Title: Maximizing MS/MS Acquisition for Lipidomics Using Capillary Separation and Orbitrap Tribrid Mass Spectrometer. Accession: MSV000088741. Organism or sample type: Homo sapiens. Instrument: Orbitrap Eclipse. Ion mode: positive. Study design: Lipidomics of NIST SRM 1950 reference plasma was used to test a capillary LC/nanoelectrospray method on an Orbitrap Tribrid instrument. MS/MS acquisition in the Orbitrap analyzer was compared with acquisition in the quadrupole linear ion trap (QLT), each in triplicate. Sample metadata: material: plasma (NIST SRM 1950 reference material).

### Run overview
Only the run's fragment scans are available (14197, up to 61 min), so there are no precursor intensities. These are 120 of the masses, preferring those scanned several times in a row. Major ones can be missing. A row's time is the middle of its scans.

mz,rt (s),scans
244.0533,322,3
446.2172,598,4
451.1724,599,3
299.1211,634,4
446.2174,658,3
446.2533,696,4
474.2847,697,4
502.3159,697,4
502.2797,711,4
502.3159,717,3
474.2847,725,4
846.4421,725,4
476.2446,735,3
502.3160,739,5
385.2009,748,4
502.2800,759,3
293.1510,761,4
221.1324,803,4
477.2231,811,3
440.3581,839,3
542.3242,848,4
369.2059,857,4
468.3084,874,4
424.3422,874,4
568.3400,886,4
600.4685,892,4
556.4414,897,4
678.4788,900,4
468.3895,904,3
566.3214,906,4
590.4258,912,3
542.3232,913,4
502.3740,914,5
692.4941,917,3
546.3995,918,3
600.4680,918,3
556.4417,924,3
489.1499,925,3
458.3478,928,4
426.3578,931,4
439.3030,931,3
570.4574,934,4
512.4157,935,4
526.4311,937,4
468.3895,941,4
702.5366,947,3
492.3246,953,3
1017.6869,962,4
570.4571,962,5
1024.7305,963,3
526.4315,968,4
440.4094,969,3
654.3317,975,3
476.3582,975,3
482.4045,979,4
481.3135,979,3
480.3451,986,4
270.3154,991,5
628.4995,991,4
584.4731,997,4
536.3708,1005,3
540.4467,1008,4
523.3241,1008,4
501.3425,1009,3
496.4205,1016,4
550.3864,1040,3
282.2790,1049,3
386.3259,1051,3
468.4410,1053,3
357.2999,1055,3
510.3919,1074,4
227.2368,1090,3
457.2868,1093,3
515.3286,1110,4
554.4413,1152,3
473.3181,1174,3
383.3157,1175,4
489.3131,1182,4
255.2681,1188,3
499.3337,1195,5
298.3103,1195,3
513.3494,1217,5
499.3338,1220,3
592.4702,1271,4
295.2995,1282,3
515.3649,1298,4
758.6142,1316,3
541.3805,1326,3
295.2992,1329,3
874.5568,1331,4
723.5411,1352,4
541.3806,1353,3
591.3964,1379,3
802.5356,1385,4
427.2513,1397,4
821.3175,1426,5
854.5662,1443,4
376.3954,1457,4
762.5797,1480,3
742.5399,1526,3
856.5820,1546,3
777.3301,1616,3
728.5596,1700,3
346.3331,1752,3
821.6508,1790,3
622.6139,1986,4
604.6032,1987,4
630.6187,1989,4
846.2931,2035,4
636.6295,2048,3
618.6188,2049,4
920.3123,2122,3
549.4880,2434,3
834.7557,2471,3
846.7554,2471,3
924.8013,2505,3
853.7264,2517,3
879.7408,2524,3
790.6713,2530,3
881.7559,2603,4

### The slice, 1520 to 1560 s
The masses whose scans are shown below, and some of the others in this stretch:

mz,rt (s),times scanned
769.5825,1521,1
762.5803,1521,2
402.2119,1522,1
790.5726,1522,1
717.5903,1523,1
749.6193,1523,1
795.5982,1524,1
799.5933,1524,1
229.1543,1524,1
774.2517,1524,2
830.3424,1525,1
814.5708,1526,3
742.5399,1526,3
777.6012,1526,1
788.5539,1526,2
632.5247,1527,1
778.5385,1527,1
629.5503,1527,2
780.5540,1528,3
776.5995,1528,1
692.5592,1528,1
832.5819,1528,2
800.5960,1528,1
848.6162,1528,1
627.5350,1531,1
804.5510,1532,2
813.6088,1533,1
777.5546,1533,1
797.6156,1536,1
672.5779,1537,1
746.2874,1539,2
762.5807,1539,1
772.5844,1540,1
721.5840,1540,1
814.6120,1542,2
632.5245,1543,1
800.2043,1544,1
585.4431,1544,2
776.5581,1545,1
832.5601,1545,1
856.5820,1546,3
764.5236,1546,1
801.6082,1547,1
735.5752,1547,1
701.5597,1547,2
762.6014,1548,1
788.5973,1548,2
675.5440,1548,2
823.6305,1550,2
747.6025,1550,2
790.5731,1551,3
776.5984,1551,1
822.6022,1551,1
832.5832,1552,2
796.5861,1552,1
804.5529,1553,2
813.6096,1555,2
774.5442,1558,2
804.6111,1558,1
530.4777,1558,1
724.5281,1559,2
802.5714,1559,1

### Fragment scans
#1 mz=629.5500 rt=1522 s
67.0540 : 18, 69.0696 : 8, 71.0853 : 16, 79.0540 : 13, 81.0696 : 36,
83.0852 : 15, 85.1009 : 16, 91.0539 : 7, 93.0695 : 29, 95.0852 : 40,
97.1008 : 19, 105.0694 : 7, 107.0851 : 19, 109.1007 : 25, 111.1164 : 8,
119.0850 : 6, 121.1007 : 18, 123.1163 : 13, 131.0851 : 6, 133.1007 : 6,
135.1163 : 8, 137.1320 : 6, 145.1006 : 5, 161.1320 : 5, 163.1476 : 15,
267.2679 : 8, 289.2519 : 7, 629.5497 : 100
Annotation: Assigned ions: 95.0852 C7H11+, 81.0696 C6H9+. Best ion formula, uncertain: C41H73O4+. Confidence 0.74.

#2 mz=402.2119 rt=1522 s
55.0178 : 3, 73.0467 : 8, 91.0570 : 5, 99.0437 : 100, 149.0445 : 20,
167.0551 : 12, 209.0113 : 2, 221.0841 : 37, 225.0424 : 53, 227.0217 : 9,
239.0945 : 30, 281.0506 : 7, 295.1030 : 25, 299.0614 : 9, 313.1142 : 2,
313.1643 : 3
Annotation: Likely siloxane background ion. Confidence 0.95.

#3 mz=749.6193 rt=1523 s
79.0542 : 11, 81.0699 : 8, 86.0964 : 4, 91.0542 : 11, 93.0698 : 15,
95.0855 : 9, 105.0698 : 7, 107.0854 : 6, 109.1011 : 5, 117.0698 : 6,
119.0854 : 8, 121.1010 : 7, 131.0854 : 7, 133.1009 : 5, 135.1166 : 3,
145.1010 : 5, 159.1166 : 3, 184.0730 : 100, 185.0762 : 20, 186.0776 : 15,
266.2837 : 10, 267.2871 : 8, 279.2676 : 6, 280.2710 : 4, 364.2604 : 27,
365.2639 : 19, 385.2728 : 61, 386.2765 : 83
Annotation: Fragments with one fitting formula: 119.0854 C9H11+, 95.0855 C7H11+, 93.0698 C7H9+, 91.0542 C7H7+, 79.0542 C6H7+. Candidate ion formulas, none certain: C41H86N2O7P+, score 0.09.

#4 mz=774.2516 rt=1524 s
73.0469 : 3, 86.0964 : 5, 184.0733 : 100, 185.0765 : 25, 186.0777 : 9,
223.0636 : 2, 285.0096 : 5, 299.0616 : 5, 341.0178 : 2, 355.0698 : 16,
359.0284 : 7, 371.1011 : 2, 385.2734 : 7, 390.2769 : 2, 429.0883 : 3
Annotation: Likely siloxane background ion. Confidence 0.95.

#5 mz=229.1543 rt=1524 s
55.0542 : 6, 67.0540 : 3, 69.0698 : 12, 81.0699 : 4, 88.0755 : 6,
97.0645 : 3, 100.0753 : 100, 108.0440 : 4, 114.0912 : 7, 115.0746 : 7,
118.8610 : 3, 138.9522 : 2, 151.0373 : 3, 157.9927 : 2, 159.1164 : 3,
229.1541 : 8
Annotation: Fragments: 115.0746 C6H11O2+, 114.0912 C6H12NO+, 100.0753 C5H10NO+, 88.0755 C4H10NO+, 69.0698 C5H9+, 55.0542 C4H7+. Best ion formula, uncertain: C11H21N2O3+. Confidence 0.81.

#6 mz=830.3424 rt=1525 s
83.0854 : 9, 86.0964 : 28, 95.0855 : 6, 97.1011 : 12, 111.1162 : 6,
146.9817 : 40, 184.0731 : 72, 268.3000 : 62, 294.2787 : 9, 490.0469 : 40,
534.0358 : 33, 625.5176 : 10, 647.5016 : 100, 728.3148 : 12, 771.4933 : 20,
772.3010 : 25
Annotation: Fragments with one fitting formula: 111.1162 C8H15+, 97.1011 C7H13+, 95.0855 C7H11+, 86.0964 C5H12N+, 83.0854 C6H11+.

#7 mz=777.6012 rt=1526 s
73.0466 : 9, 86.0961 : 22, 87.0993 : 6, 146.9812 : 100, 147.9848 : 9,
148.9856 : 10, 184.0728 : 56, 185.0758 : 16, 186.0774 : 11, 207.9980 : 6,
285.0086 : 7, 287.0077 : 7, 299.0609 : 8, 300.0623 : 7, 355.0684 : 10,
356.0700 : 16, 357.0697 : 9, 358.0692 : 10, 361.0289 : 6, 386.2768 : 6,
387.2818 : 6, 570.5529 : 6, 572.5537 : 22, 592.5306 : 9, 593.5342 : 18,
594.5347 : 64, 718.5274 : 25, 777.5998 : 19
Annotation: Neutral losses: C3H9N to 718.5274. Fragments with one fitting formula: 86.0961 C5H12N+.

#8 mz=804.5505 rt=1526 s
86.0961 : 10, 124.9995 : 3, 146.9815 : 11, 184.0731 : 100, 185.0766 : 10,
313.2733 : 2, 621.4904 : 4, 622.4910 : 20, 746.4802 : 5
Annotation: Peaks explained: 184.0731 C5H15NO4P+, 86.0961 C5H12N+. [M+H]+ of PC 38:7, C46H78NO8P. Confidence 0.94.

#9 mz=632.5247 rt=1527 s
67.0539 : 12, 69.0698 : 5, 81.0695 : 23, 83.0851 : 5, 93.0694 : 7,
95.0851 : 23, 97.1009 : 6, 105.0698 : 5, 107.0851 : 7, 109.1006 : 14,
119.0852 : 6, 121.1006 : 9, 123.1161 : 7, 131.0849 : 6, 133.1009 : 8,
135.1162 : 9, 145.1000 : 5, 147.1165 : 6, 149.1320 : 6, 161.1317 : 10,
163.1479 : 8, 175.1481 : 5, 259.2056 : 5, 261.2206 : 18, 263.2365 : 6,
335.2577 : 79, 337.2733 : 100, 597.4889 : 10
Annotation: Assigned ions: 337.2733 C21H37O3+, 335.2577 C21H35O3+, 261.2206 C18H29O+, 109.1006 C8H13+, 95.0851 C7H11+, 81.0695 C6H9+. Lipid: DG 18:2_18:3 (C39H66O5, [M+NH4]+).

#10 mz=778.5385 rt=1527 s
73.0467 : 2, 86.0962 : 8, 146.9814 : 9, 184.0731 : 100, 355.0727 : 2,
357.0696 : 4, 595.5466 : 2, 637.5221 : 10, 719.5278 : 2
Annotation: Fragments: 184.0731 C5H15NO4P+, 86.0962 C5H12N+. Composition C44H77NO8P+; not identified further. Confidence 1.00. Likely class: Glycerophospholipids.

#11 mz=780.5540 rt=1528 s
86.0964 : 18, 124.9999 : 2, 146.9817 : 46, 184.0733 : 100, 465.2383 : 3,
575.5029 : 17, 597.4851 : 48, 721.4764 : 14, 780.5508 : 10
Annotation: Peaks explained: 721.4764 C39H71NaO8P+, 575.5029 C37H67O4+, 146.9817 C2H5NaO4P+, 86.0964 C5H12N+. Composition C42H80NNaO8P+; not identified further. Confidence 0.99. Likely class: Glycerophospholipids.

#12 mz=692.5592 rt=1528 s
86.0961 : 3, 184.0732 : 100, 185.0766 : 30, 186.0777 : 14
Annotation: Likely formula C38H78NO7P ([M+H]+, ion C38H79NO7P+). Confidence 0.90. Likely class: Glycerophospholipids.

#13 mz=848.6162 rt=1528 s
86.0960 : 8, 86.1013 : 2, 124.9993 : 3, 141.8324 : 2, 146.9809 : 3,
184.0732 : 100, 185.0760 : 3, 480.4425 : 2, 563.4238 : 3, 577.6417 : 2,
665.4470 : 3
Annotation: Fragment formulas: 184.0732 C5H15NO4P+, 86.0960 C5H12N+. Likely formula C49H86NO8P ([M+H]+, ion C49H87NO8P+). Confidence 0.96. Likely class: Glycerophospholipids.

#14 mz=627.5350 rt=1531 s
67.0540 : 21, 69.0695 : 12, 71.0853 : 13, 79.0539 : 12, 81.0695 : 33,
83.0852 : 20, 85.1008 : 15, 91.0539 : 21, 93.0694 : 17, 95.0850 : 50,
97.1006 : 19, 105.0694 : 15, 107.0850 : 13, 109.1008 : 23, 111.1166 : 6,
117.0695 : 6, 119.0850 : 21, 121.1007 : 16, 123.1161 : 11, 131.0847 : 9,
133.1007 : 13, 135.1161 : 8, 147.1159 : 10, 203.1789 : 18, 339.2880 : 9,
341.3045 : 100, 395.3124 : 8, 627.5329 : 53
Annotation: Assigned ions: 341.3045 C21H41O3+, 109.1008 C8H13+, 95.0850 C7H11+, 81.0695 C6H9+. Composition C41H71O4+; not identified further. Confidence 0.96. Likely class: Glycerolipids.

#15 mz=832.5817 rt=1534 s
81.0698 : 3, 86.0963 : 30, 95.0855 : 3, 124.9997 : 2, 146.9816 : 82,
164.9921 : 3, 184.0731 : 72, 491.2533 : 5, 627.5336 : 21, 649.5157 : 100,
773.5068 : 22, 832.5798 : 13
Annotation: Assigned ions: 773.5068 C43H75NaO8P+, 627.5336 C41H71O4+, 491.2533 C25H41NaO6P+, 146.9816 C2H5NaO4P+, 86.0963 C5H12N+. Likely formula C46H84NO8P ([M+Na]+, ion C46H84NNaO8P+). Confidence 0.96. Likely class: Glycerophospholipids.

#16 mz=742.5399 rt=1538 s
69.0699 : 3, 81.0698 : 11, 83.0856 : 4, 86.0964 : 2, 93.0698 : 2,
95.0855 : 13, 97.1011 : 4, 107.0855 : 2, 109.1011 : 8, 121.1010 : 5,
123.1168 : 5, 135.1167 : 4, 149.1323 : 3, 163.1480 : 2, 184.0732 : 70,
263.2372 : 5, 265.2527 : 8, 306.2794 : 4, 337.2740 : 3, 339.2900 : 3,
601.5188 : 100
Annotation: Composition C41H77NO8P+; not identified further. Confidence 1.00.

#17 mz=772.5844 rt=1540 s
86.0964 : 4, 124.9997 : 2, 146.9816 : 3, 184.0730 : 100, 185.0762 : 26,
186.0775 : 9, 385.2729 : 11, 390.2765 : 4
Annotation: Assigned ions: 385.2729 C25H37O3+, 184.0730 C5H15NO4P+. Likely formula C43H82NO8P ([M+H]+, ion C43H83NO8P+). Confidence 0.95. Likely class: Glycerophospholipids.

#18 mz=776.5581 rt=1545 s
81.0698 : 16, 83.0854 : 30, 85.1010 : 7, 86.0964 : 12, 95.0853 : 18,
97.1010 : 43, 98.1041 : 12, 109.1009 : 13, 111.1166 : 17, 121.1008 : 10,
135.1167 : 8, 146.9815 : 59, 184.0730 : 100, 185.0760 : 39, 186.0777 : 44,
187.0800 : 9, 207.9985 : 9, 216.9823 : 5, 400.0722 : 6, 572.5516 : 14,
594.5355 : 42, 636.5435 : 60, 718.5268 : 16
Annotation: Assigned ions: 184.0730 C5H15NO4P+, 97.1010 C7H13+, 95.0853 C7H11+, 83.0854 C6H11+. Likely formula C45H80NO8P ([M+H-H2O]+, ion C45H79NO7P+). Confidence 0.91. Likely class: Glycerophospholipids.

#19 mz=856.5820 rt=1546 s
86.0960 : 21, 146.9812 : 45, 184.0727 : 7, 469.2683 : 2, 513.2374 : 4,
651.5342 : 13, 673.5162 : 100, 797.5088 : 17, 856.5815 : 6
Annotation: Assigned product ions: 797.5088 C45H75NaO8P+, 651.5342 C43H71O4+, 513.2374 C27H39NaO6P+, 146.9812 C2H5NaO4P+, 86.0960 C5H12N+. Likely formula C48H84NO8P ([M+Na]+, ion C48H84NNaO8P+). Confidence 0.94. Likely class: Glycerophospholipids.

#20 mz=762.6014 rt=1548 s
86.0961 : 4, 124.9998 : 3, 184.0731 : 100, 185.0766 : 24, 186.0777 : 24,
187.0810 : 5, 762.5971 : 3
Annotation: Fragment formulas: 184.0731 C5H15NO4P+, 86.0961 C5H12N+. PC 34:0, C42H84NO8P, [M+H]+; phosphatidylcholine by its class-specific fragments. Only the total of carbons and double bonds is known.

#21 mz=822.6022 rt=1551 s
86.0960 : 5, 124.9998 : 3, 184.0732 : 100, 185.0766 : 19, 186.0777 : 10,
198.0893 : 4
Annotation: Fragments: 198.0893 C6H17NO4P+, 184.0732 C5H15NO4P+, 86.0960 C5H12N+. Composition C47H85NO8P+; not identified further. Confidence 0.99. Likely class: Glycerophospholipids.

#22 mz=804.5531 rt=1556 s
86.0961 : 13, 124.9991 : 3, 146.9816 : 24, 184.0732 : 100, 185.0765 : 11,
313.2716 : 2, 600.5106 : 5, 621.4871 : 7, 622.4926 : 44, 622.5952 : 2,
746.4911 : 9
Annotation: Peaks explained: 622.4926 C37H69NO4P+, 184.0732 C5H15NO4P+. [M+H]+ of PC 38:7, C46H78NO8P. Confidence 0.92.

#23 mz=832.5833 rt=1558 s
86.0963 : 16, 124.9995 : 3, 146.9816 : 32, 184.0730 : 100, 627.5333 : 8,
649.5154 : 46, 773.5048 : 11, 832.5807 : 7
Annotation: Peaks explained: 146.9816 C2H5NaO4P+, 86.0963 C5H12N+. Composition C46H84NNaO8P+; not identified further. Confidence 0.97. Likely class: Glycerophospholipids.

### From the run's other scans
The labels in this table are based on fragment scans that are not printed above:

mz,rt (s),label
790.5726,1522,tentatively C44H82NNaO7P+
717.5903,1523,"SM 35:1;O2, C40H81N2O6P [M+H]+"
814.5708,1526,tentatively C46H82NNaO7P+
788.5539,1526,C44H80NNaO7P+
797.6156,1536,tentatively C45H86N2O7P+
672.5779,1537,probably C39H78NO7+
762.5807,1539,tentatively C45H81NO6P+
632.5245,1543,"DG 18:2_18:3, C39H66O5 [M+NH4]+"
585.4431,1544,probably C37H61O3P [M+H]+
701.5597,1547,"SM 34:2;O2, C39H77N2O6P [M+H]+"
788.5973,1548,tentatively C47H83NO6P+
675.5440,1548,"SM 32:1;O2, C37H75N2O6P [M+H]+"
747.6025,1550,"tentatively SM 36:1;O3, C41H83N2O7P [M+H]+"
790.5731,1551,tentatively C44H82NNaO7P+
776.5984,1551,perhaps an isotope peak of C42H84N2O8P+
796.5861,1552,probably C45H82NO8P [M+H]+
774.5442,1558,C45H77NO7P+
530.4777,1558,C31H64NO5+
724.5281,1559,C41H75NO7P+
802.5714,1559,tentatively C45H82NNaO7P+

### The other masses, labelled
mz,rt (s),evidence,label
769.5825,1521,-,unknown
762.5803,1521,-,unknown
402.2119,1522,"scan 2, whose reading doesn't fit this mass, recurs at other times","unknown (perhaps background, or a peak's tail)"
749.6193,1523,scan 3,unknown
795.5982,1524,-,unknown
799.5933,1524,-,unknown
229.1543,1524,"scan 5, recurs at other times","tentatively C11H21N2O3+ (perhaps background, or a peak's tail)"
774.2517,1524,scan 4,probably a siloxane background ion
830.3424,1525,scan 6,unknown
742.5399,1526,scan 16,C41H77NO8P+
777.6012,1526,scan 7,unknown
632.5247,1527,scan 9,"DG 18:2_18:3, C39H66O5 [M+NH4]+"
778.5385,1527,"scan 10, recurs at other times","C44H77NO8P+ (perhaps background, or a peak's tail)"
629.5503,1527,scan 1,tentatively C41H73O4+
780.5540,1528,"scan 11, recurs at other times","C42H80NNaO8P+ (perhaps background, or a peak's tail)"
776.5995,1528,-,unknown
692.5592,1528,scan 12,probably C38H78NO7P [M+H]+
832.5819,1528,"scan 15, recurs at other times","probably C46H84NO8P [M+Na]+ (perhaps background, or a peak's tail)"
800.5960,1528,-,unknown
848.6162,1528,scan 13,probably C49H86NO8P [M+H]+
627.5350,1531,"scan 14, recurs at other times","C41H71O4+ (perhaps background, or a peak's tail)"
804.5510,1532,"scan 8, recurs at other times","PC 38:7, C46H78NO8P [M+H]+ (perhaps background, or a peak's tail)"
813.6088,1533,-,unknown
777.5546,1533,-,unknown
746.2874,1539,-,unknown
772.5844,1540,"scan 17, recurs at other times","probably C43H82NO8P [M+H]+ (perhaps background, or a peak's tail)"
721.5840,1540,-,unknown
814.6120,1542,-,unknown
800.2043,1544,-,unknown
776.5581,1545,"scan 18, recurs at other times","probably C45H80NO8P [M+H-H2O]+ (perhaps background, or a peak's tail)"
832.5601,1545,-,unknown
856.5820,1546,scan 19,probably C48H84NO8P [M+Na]+
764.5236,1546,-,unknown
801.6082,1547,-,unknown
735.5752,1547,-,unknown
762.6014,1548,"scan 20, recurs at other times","PC 34:0, C42H84NO8P [M+H]+ (perhaps background, or a peak's tail)"
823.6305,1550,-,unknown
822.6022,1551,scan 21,C47H85NO8P+
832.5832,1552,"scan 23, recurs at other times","C46H84NNaO8P+ (perhaps background, or a peak's tail)"
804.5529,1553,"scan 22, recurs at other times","PC 38:7, C46H78NO8P [M+H]+ (perhaps background, or a peak's tail)"
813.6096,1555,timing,probably [M+NH4]+ of the molecule that gives 796.5861 (C45H82NO8P)
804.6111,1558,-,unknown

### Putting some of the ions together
- At 1552 s, 2 masses probably come from one molecule, C45H82NO8P: 796.5861 [M+H]+ and 813.6096 [M+NH4]+.